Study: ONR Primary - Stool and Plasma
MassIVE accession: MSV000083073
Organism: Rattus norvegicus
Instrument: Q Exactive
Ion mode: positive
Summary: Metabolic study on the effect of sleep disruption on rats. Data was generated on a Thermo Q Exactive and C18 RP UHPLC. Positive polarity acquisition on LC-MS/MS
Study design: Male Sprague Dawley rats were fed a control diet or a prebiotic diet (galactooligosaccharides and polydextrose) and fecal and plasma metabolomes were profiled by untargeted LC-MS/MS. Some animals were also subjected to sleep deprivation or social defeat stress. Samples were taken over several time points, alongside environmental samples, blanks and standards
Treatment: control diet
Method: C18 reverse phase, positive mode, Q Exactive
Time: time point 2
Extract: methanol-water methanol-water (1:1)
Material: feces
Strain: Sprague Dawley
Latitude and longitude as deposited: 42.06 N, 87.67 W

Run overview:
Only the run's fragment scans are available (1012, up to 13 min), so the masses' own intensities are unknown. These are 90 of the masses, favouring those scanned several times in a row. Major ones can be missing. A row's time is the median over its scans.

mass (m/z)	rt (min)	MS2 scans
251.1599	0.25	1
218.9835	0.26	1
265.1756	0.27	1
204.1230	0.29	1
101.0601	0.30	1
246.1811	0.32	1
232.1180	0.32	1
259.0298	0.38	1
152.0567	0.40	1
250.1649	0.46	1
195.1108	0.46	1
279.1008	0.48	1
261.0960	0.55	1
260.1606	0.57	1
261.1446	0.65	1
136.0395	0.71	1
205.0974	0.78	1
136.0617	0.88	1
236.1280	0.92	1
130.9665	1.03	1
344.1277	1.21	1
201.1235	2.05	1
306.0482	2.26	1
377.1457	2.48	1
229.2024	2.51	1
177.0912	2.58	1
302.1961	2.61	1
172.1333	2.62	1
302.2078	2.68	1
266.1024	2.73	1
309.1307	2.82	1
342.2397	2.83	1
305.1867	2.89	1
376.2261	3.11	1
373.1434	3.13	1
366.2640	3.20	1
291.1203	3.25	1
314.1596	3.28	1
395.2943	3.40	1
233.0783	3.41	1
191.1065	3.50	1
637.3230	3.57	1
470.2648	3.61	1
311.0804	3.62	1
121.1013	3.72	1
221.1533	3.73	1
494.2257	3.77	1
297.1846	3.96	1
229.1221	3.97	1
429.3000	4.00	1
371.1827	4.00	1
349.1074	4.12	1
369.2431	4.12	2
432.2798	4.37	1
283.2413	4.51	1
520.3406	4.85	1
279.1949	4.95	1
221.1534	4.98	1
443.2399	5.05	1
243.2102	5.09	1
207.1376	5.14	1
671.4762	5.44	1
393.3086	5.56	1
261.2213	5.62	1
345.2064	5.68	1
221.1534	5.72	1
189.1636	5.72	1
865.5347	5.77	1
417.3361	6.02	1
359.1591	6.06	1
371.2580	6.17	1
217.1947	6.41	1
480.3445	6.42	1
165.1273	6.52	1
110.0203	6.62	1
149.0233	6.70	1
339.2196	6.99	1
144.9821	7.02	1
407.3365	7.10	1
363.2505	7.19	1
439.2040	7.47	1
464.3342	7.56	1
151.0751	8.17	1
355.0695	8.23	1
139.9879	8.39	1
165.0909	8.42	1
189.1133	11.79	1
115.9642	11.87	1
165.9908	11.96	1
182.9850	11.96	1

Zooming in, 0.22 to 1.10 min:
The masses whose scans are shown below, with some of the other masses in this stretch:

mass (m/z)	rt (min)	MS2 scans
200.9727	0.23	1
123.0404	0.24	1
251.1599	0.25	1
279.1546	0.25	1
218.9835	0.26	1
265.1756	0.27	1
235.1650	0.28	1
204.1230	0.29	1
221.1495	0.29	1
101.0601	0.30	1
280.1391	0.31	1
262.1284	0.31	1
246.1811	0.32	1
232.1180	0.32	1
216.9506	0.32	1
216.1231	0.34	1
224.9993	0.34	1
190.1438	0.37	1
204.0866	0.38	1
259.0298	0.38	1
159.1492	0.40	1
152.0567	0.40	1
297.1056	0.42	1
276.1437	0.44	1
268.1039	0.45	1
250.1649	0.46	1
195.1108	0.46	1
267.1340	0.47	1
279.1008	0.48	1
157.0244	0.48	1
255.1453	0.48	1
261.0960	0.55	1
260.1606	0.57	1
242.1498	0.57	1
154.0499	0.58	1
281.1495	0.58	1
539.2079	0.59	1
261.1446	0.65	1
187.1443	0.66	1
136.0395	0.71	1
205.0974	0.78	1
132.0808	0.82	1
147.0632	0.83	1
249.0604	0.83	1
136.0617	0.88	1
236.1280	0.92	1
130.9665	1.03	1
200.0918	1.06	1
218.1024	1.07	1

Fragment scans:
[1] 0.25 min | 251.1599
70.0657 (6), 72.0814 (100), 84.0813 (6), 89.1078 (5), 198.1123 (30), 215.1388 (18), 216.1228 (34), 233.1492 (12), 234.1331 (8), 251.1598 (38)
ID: Likely formula C10H22N2O5 ([M+H]+, ion C10H23N2O5+). Confidence 1.00. Likely class: Organooxygen compounds.
Ranked candidates for C10H22N2O5 [M+H]+:
- NCCCCNCC(=O)C(O)C(O)C(O)CO (in silico) (0.05)
- NCCCCNC1C(O)OC(CO)C(O)C1O (in silico) (0.04)
- NCCCCNCC1(O)OC(CO)C(O)C1O (in silico) (0.04)
- NCCCCNC(C=O)C(O)C(O)C(O)CO (in silico) (0.03)
- other (0.84)
Peak assignments:
- 251.1598 C10H23N2O5+ (precursor)
- 234.1331 C10H20NO5+ loss of NH3
- 233.1492 C10H21N2O4+ loss of H2O
- 216.1228 C10H18NO4+ loss of H2O + NH3
- 215.1388 C10H19N2O3+ loss of 2 H2O
- 198.1123 C10H16NO3+ loss of 2 H2O + NH3
- 89.1078 C4H13N2+
- 84.0813 C5H10N+
- 72.0814 C4H10N+
- 70.0657 C4H8N+

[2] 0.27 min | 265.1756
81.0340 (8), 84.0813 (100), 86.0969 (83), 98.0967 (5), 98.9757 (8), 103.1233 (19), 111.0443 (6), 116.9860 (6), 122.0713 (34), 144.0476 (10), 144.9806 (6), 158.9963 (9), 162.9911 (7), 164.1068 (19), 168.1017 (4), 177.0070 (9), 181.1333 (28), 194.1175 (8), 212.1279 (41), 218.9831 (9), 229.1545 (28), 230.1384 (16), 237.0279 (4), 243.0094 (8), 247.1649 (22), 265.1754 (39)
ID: Likely formula C11H24N2O5 ([M+H]+, ion C11H25N2O5+). Confidence 0.97. Likely class: Organooxygen compounds.
Ranked candidates for C11H24N2O5 [M+H]+:
- NCCCCCNCC(=O)C(O)C(O)C(O)CO (in silico) (0.13)
- NCCCCCNC(C=O)C(O)C(O)C(O)CO (in silico) (0.03)
- other (0.84)
Peak assignments:
- 265.1754 C11H25N2O5+ (precursor)
- 247.1649 C11H23N2O4+ loss of H2O
- 230.1384 C11H20NO4+ loss of H2O + NH3
- 229.1545 C11H21N2O3+ loss of 2 H2O
- 212.1279 C11H18NO3+ loss of 2 H2O + NH3
- 194.1175 C11H16NO2+
- 181.1333 C10H17N2O+
- 168.1017 C9H14NO2+
- 164.1068 C10H14NO+
- 111.0443 C6H7O2+
- 103.1233 C5H15N2+
- 98.0967 C6H12N+
- 86.0969 C5H12N+
- 84.0813 C5H10N+
- 81.0340 C5H5O+

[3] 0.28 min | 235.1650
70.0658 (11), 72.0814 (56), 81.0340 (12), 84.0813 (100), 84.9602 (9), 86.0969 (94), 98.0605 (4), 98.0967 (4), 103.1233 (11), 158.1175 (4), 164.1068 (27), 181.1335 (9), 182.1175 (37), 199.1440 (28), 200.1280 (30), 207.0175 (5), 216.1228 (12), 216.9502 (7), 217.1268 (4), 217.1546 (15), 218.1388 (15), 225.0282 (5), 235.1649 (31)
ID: Likely formula C10H22N2O4 ([M+H]+, ion C10H23N2O4+). Confidence 0.95. Likely class: Organooxygen compounds.
Ranked candidates for C10H22N2O4 [M+H]+:
- 1-(5-aminopentylamino)-3,4,5-trihydroxypentan-2-one, NCCCCCNCC(=O)C(O)C(O)CO (0.39)
- NCCCCCNCC1OC(O)C(O)C1O (in silico) (0.03)
- other (0.58)
Peak assignments:
- 235.1649 C10H23N2O4+ (precursor)
- 218.1388 C10H20NO4+ loss of NH3
- 217.1546 C10H21N2O3+ loss of H2O
- 200.1280 C10H18NO3+ loss of H2O + NH3
- 199.1440 C10H19N2O2+ loss of 2 H2O
- 182.1175 C10H16NO2+ loss of 2 H2O + NH3
- 181.1335 C10H17N2O+ loss of 3 H2O
- 164.1068 C10H14NO+
- 158.1175 C8H16NO2+ loss of C2H7NO2
- 103.1233 C5H15N2+
- 98.0967 C6H12N+
- 98.0605 C5H8NO+
- 86.0969 C5H12N+
- 84.0813 C5H10N+
- 81.0340 C5H5O+
- 72.0814 C4H10N+
- 70.0658 C4H8N+

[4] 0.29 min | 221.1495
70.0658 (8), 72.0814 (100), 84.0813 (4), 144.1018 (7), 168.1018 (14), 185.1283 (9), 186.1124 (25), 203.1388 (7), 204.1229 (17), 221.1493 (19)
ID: Likely formula C9H20N2O4 ([M+H]+, ion C9H21N2O4+). Confidence 0.99. Likely class: Organooxygen compounds.
Ranked candidates for C9H20N2O4 [M+H]+:
- NCCCCNCC(=O)C(O)C(O)CO (in silico) (0.18)
- 2-(4-aminobutylamino)oxane-3,4,5-triol, NCCCCNC1OCC(O)C(O)C1O (0.07)
- other (0.75)
Peak assignments:
- 221.1493 C9H21N2O4+ (precursor)
- 204.1229 C9H18NO4+ loss of NH3
- 203.1388 C9H19N2O3+ loss of H2O
- 186.1124 C9H16NO3+ loss of H2O + NH3
- 185.1283 C9H17N2O2+ loss of 2 H2O
- 168.1018 C9H14NO2+ loss of 2 H2O + NH3
- 144.1018 C7H14NO2+ loss of C2H7NO2
- 84.0813 C5H10N+
- 72.0814 C4H10N+
- 70.0658 C4H8N+

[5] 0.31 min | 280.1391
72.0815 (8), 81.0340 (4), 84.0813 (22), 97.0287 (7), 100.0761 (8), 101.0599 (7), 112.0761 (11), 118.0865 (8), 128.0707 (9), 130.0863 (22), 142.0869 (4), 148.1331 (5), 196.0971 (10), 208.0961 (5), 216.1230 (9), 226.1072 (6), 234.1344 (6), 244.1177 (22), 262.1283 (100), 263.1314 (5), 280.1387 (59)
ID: Likely formula C11H21NO7 ([M+H]+, ion C11H22NO7+). Confidence 0.95. Likely class: Carboxylic acids and derivatives.
Ranked candidates for C11H21NO7 [M+H]+:
- CC(C)C(NCC(=O)C(O)C(O)C(O)CO)C(=O)O (0.14)
- N-(1-Deoxy-1-fructosyl)valine, CC(C)C(NCC1(O)OC(CO)C(O)C1O)C(=O)O (0.11)
- N-(1-deoxy-fructopyranos-1-yl)-valine betaine, CC(C)C(NCC1(O)OCC(O)C(O)C1O)C(=O)O (0.09)
- other (0.66)
Peak assignments:
- 280.1387 C11H22NO7+ (precursor)
- 262.1283 C11H20NO6+ loss of H2O
- 244.1177 C11H18NO5+ loss of 2 H2O
- 234.1344 C10H20NO5+ loss of CH2O2
- 226.1072 C11H16NO4+ loss of 3 H2O
- 216.1230 C10H18NO4+ loss of CH2O2 + H2O
- 196.0971 C10H14NO3+
- 148.1331 C7H18NO2+
- 142.0869 C7H12NO2+
- 130.0863 C6H12NO2+
- 128.0707 C6H10NO2+
- 118.0865 C5H12NO2+
- 112.0761 C6H10NO+
- 101.0599 C5H9O2+
- 100.0761 C5H10NO+
- 97.0287 C5H5O2+
- 84.0813 C5H10N+
- 81.0340 C5H5O+
- 72.0815 C4H10N+

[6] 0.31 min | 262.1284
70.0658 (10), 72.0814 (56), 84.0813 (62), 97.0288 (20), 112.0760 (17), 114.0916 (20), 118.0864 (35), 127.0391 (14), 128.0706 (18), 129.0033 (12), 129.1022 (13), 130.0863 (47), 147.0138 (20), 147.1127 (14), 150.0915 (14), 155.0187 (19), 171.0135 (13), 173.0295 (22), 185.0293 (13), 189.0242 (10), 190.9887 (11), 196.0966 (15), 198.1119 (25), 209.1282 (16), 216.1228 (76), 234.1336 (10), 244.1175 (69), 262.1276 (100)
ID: Elutes with scan 5, and the two masses fit one molecule, C11H21NO7, as [M+H]+ there and [M+H-H2O]+ here. So this ion is probably C11H20NO6+.
Peak assignments:
- 262.1276 C11H20NO6+ (precursor)
- 244.1175 C11H18NO5+ loss of H2O
- 234.1336 C10H20NO5+ loss of CO
- 216.1228 C10H18NO4+ loss of CH2O2
- 198.1119 C10H16NO3+ loss of CH2O2 + H2O
- 196.0966 C10H14NO3+
- 150.0915 C9H12NO+
- 130.0863 C6H12NO2+
- 128.0706 C6H10NO2+
- 127.0391 C6H7O3+
- 118.0864 C5H12NO2+
- 114.0916 C6H12NO+
- 112.0760 C6H10NO+
- 97.0288 C5H5O2+
- 84.0813 C5H10N+
- 72.0814 C4H10N+
- 70.0658 C4H8N+

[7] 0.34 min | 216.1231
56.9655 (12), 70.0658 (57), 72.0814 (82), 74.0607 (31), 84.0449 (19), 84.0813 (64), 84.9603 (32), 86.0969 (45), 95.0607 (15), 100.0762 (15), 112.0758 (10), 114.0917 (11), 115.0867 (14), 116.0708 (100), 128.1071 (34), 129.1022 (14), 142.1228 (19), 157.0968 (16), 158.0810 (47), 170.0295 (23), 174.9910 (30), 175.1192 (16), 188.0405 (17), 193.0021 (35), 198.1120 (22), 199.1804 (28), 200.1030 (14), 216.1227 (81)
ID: Ion formula C10H18NO4+; adduct and structure open. Confidence 1.00.
Peak assignments:
- 216.1227 C10H18NO4+ (precursor)
- 198.1120 C10H16NO3+ loss of H2O
- 158.0810 C7H12NO3+ loss of C3H6O
- 142.1228 C8H16NO+ loss of C2H2O3
- 128.1071 C7H14NO+ loss of C3H4O3
- 116.0708 C5H10NO2+
- 114.0917 C6H12NO+
- 112.0758 C6H10NO+
- 100.0762 C5H10NO+
- 86.0969 C5H12N+
- 84.0813 C5H10N+
- 84.0449 C4H6NO+
- 74.0607 C3H8NO+
- 72.0814 C4H10N+
- 70.0658 C4H8N+

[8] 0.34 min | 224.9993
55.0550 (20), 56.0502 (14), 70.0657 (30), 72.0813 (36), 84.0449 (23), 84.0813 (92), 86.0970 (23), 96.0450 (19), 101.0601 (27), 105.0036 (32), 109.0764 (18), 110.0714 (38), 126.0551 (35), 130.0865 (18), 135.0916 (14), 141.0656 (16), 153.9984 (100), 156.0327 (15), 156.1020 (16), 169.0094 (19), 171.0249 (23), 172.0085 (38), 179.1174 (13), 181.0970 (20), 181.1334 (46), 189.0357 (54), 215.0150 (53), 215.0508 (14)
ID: No confident formula. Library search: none.

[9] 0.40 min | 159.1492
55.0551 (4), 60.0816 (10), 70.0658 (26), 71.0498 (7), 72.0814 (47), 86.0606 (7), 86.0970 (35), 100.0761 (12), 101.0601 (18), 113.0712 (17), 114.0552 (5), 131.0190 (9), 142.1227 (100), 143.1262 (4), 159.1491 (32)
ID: Likely formula C8H18N2O ([M+H]+, ion C8H19N2O+). Confidence 0.95. Likely class: Carboximidic acids and derivatives.
Ranked candidates for C8H18N2O [M+H]+:
- CCC=C(O)NCCCCN (in silico) (0.12)
- other (0.88)
Peak assignments:
- 159.1491 C8H19N2O+ (precursor)
- 142.1227 C8H16NO+ loss of NH3
- 100.0761 C5H10NO+ loss of C3H9N
- 86.0970 C5H12N+ loss of C3H7NO
- 86.0606 C4H8NO+ loss of C4H11N
- 72.0814 C4H10N+ loss of C4H9NO
- 71.0498 C4H7O+ loss of C4H12N2
- 70.0658 C4H8N+ loss of C4H11NO
- 60.0816 C3H10N+ loss of C5H9NO
- 55.0551 C4H7+

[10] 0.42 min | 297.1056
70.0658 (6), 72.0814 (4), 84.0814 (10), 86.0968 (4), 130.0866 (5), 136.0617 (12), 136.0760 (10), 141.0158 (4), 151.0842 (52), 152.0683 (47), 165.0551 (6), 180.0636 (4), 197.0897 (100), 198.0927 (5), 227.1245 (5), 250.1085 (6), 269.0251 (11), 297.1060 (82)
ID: Likely formula C11H18N2O6 ([M+Na]+, ion C11H18N2NaO6+). Confidence 0.91. Likely class: Carboxylic acids and derivatives.
Peak assignments:
- 297.1060 C11H18N2NaO6+ (precursor)
- 197.0897 C7H14N2NaO3+
- 180.0636 C7H11NNaO3+
- 165.0551 C9H9O3+
- 152.0683 C6H11NNaO2+
- 151.0842 C6H12N2NaO+
- 141.0158 C4H6NaO4+
- 136.0760 C8H10NO+
- 130.0866 C6H12NO2+
- 86.0968 C5H12N+
- 84.0814 C5H10N+
- 72.0814 C4H10N+
- 70.0658 C4H8N+

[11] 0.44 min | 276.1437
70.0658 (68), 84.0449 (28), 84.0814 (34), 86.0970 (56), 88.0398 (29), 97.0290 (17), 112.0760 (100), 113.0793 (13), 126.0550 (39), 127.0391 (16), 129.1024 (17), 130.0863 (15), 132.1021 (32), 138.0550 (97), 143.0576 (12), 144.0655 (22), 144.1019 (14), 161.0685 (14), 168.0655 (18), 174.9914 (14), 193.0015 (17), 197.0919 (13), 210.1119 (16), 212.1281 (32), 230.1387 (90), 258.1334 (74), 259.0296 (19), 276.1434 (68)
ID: Ion formula C12H22NO6+; adduct and structure open. Confidence 0.98. Likely class: Carboxylic acids and derivatives.
Ranked candidates for C12H23NO7 [M+H-H2O]+:
- CC(C)CC(NCC(=O)C(O)C(O)C(O)CO)C(=O)O (0.14)
- other (0.86)
Peak assignments:
- 276.1434 C12H22NO6+ (precursor)
- 258.1334 C12H20NO5+ loss of H2O
- 230.1387 C11H20NO4+ loss of CH2O2
- 212.1281 C11H18NO3+ loss of CH2O2 + H2O
- 210.1119 C11H16NO3+
- 144.1019 C7H14NO2+
- 144.0655 C6H10NO3+
- 138.0550 C7H8NO2+
- 132.1021 C6H14NO2+
- 130.0863 C6H12NO2+
- 127.0391 C6H7O3+
- 126.0550 C6H8NO2+
- 112.0760 C6H10NO+
- 97.0290 C5H5O2+
- 88.0398 C3H6NO2+
- 86.0970 C5H12N+
- 84.0814 C5H10N+
- 84.0449 C4H6NO+
- 70.0658 C4H8N+

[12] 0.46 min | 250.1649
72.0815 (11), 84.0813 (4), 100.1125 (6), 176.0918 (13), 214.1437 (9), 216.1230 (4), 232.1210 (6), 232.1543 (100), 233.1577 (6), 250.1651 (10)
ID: Likely formula C11H23NO5 ([M+H]+, ion C11H24NO5+). Confidence 0.98. Likely class: Organooxygen compounds.
Ranked candidates for C11H23NO5 [M+H]+:
- 3-[butyl(methyl)amino]-6-(hydroxymethyl)oxane-2,4,5-triol, CCCCN(C)C1C(O)OC(CO)C(O)C1O (0.24)
- 3,4,5,6-tetrahydroxy-2-(pentylamino)hexanal, CCCCCNC(C=O)C(O)C(O)C(O)CO (0.11)
- CCC(C)N(C)C1C(O)OC(CO)C(O)C1O (0.04)
- other (0.61)
Peak assignments:
- 250.1651 C11H24NO5+ (precursor)
- 232.1543 C11H22NO4+ loss of H2O
- 216.1230 C10H18NO4+
- 214.1437 C11H20NO3+ loss of 2 H2O
- 176.0918 C7H14NO4+ loss of C4H10O
- 100.1125 C6H14N+
- 84.0813 C5H10N+
- 72.0815 C4H10N+

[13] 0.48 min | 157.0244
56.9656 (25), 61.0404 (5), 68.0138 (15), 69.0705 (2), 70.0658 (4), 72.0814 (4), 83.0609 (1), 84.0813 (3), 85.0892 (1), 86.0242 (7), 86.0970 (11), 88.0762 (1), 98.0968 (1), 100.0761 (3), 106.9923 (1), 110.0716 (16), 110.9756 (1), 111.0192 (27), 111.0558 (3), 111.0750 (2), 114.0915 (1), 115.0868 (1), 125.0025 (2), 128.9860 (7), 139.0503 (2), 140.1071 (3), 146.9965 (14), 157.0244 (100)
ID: Tentatively Orotic acid, O=C(O)c1cc(O)nc(O)n1 (C5H4N2O4, [M+H]+).

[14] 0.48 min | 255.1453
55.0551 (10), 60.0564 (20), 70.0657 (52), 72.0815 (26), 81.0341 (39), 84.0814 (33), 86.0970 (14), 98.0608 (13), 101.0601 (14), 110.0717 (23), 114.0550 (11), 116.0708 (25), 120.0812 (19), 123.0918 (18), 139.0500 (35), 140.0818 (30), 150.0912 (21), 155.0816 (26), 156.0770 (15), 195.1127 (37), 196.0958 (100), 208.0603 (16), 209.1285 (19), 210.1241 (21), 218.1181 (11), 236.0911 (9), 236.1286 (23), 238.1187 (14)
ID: Ion formula probably C11H19N4O3+. Confidence 0.69.
Peak assignments:
- 238.1187 C11H16N3O3+ loss of NH3
- 210.1241 C10H16N3O2+ loss of CH3NO
- 196.0958 C8H12N4O2+•
- 195.1127 C10H15N2O2+ loss of CH4N2O
- 156.0770 C6H10N3O2+ loss of C5H9NO
- 155.0816 C7H11N2O2+
- 150.0912 C9H12NO+
- 140.0818 C6H10N3O+
- 139.0500 C6H7N2O2+
- 123.0918 C7H11N2+
- 120.0812 C8H10N+
- 116.0708 C5H10NO2+
- 114.0550 C5H8NO2+
- 110.0717 C5H8N3+
- 101.0601 C5H9O2+
- 98.0608 C5H8NO+
- 86.0970 C5H12N+
- 84.0814 C5H10N+
- 81.0341 C5H5O+
- 72.0815 C4H10N+
- 70.0657 C4H8N+
- 55.0551 C4H7+

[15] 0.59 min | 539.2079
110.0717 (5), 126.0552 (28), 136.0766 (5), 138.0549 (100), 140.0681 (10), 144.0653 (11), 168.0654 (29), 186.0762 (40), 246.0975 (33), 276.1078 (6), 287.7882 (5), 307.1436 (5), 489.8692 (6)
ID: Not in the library, but it fragments like (NAG)(NAM)-None (CC(=O)NC1C(OC2C(CO)OC(O)C(NC(C)=O)C2OC(C)C(=O)O)OC(CO)C(O)C1O) offset by +42.0106 = +C2H2O. 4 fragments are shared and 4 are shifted. Ion C21H35N2O14+, neutral C21H34N2O14. The link is tentative.
Peak assignments:
- 276.1078 C11H18NO7+
- 246.0975 C10H16NO6+
- 186.0762 C8H12NO4+
- 168.0654 C8H10NO3+
- 144.0653 C6H10NO3+
- 138.0549 C7H8NO2+
- 126.0552 C6H8NO2+

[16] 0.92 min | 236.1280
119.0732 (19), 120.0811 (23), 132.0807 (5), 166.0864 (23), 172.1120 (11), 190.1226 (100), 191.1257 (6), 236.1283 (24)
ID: Likely formula C13H17NO3 ([M+H]+, ion C13H18NO3+). Confidence 0.97. Likely class: Carboxylic acids and derivatives.
Ranked candidates for C13H17NO3 [M+H]+:
- CC(=O)C(C)NC(Cc1ccccc1)C(=O)O (in silico) (0.19)
- other (0.81)
Peak assignments:
- 236.1283 C13H18NO3+ (precursor)
- 190.1226 C12H16NO+ loss of CH2O2
- 172.1120 C12H14N+ loss of CH2O2 + H2O
- 166.0864 C9H12NO2+ loss of C4H6O
- 132.0807 C9H10N+
- 120.0811 C8H10N+
- 119.0732 C8H9N+•

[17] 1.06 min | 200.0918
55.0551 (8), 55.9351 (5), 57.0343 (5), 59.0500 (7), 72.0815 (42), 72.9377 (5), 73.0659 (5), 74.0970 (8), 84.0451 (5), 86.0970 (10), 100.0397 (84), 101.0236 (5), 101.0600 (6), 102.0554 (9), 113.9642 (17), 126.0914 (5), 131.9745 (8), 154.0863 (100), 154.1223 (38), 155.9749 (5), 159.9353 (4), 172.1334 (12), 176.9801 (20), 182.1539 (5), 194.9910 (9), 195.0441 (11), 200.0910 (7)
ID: Ion formula C9H14NO4+; adduct and structure open. Confidence 1.00. Likely class: Carboxylic acids and derivatives.
Ranked candidates:
- 2-(3-carboxypropanoylamino)-3-methylbutanoic acid, CC(C)C(NC(=O)CCC(=O)O)C(=O)O as [M+H-H2O]+ (0.41)
- 2-(2,5-dihydroxypyrrol-1-yl)-3-methylbutanoic acid, CC(C)C(C(=O)O)n1c(O)ccc1O as [M+H]+ (0.03)
- other (0.56)
Peak assignments:
- 200.0910 C9H14NO4+ (precursor)
- 154.0863 C8H12NO2+ loss of CH2O2
- 126.0914 C7H12NO+ loss of C2H2O3
- 102.0554 C4H8NO2+ loss of C5H6O2
- 101.0600 C5H9O2+ loss of C4H5NO2
- 101.0236 C4H5O3+ loss of C5H9NO
- 100.0397 C4H6NO2+
- 86.0970 C5H12N+
- 84.0451 C4H6NO+
- 72.0815 C4H10N+
- 59.0500 C3H7O+
- 57.0343 C3H5O+
- 55.0551 C4H7+

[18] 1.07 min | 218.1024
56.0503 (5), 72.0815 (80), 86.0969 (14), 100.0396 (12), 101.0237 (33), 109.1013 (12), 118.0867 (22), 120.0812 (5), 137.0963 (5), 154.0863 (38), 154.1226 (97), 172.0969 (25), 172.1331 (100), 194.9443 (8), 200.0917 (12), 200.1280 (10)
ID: Ion formula C9H16NO5+; adduct and structure open. Confidence 1.00. Likely class: Carboxylic acids and derivatives.
Peak assignments:
- 200.0917 C9H14NO4+ loss of H2O
- 172.0969 C8H14NO3+ loss of CH2O2
- 154.0863 C8H12NO2+ loss of CH2O2 + H2O
- 120.0812 C8H10N+
- 118.0867 C5H12NO2+
- 109.1013 C8H13+
- 101.0237 C4H5O3+
- 100.0396 C4H6NO2+
- 86.0969 C5H12N+
- 72.0815 C4H10N+
- 56.0503 C3H6N+

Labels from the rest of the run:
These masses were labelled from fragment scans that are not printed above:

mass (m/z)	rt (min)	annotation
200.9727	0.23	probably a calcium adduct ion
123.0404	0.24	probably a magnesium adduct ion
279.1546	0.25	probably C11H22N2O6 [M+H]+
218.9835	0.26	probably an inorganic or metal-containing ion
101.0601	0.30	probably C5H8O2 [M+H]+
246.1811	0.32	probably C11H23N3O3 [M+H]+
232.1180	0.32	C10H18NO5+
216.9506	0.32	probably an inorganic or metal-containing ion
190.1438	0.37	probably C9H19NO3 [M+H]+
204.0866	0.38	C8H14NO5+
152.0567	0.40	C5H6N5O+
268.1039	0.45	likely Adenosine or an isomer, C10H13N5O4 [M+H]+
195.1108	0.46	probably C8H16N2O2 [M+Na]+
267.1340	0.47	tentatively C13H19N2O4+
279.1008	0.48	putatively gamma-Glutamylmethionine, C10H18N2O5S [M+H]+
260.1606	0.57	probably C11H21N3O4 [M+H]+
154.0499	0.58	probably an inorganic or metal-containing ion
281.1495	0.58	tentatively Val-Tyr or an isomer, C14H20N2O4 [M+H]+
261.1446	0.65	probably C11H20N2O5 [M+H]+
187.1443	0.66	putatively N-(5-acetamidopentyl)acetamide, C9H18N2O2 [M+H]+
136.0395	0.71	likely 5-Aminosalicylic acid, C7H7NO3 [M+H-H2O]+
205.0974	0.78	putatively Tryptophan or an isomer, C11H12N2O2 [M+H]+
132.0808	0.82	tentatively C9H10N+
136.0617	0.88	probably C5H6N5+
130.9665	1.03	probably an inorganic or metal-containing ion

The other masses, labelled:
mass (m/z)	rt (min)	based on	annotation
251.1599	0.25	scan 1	probably C10H22N2O5 [M+H]+
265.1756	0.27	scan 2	probably C11H24N2O5 [M+H]+
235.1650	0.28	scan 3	probably C10H22N2O4 [M+H]+
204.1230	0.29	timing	probably [M+H-NH3]+ of the molecule that gives 221.1495 (C9H20N2O4)
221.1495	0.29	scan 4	probably C9H20N2O4 [M+H]+
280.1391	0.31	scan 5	probably C11H21NO7 [M+H]+
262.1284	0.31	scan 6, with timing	probably [M+H-H2O]+ of the molecule that gives 280.1391 (C11H21NO7)
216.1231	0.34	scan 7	C10H18NO4+
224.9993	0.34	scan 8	unlabelled
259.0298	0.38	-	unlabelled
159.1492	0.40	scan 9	probably C8H18N2O [M+H]+
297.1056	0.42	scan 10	probably C11H18N2O6 [M+Na]+
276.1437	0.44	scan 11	C12H22NO6+
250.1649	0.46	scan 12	probably C11H23NO5 [M+H]+
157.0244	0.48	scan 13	tentatively Orotic acid, C5H4N2O4 [M+H]+
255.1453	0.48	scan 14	tentatively C11H19N4O3+
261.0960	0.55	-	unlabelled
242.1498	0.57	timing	probably [M+H-H2O]+ of the molecule that gives 260.1606 (C11H21N3O4)
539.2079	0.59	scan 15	C21H35N2O14+
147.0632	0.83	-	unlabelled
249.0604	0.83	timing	probably [M+2Na-H]+ of the molecule that gives 205.0974 (putatively Tryptophan or an isomer)
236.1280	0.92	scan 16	probably C13H17NO3 [M+H]+
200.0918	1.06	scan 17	C9H14NO4+
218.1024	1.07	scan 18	C9H16NO5+

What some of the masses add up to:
- At 0.29 min, 2 masses probably come from one molecule, C9H20N2O4: 221.1495 [M+H]+ and 204.1230 [M+H-NH3]+.
- At 0.31 min, 2 masses probably come from one molecule, C11H21NO7: 280.1391 [M+H]+ and 262.1284 [M+H-H2O]+.
- At 0.57 min, 2 masses probably come from one molecule, C11H21N3O4: 260.1606 [M+H]+ and 242.1498 [M+H-H2O]+.
- At 0.78 min, 2 masses probably come from one molecule, putatively Tryptophan or an isomer (C11H12N2O2): 205.0974 [M+H]+ and 249.0604 [M+2Na-H]+.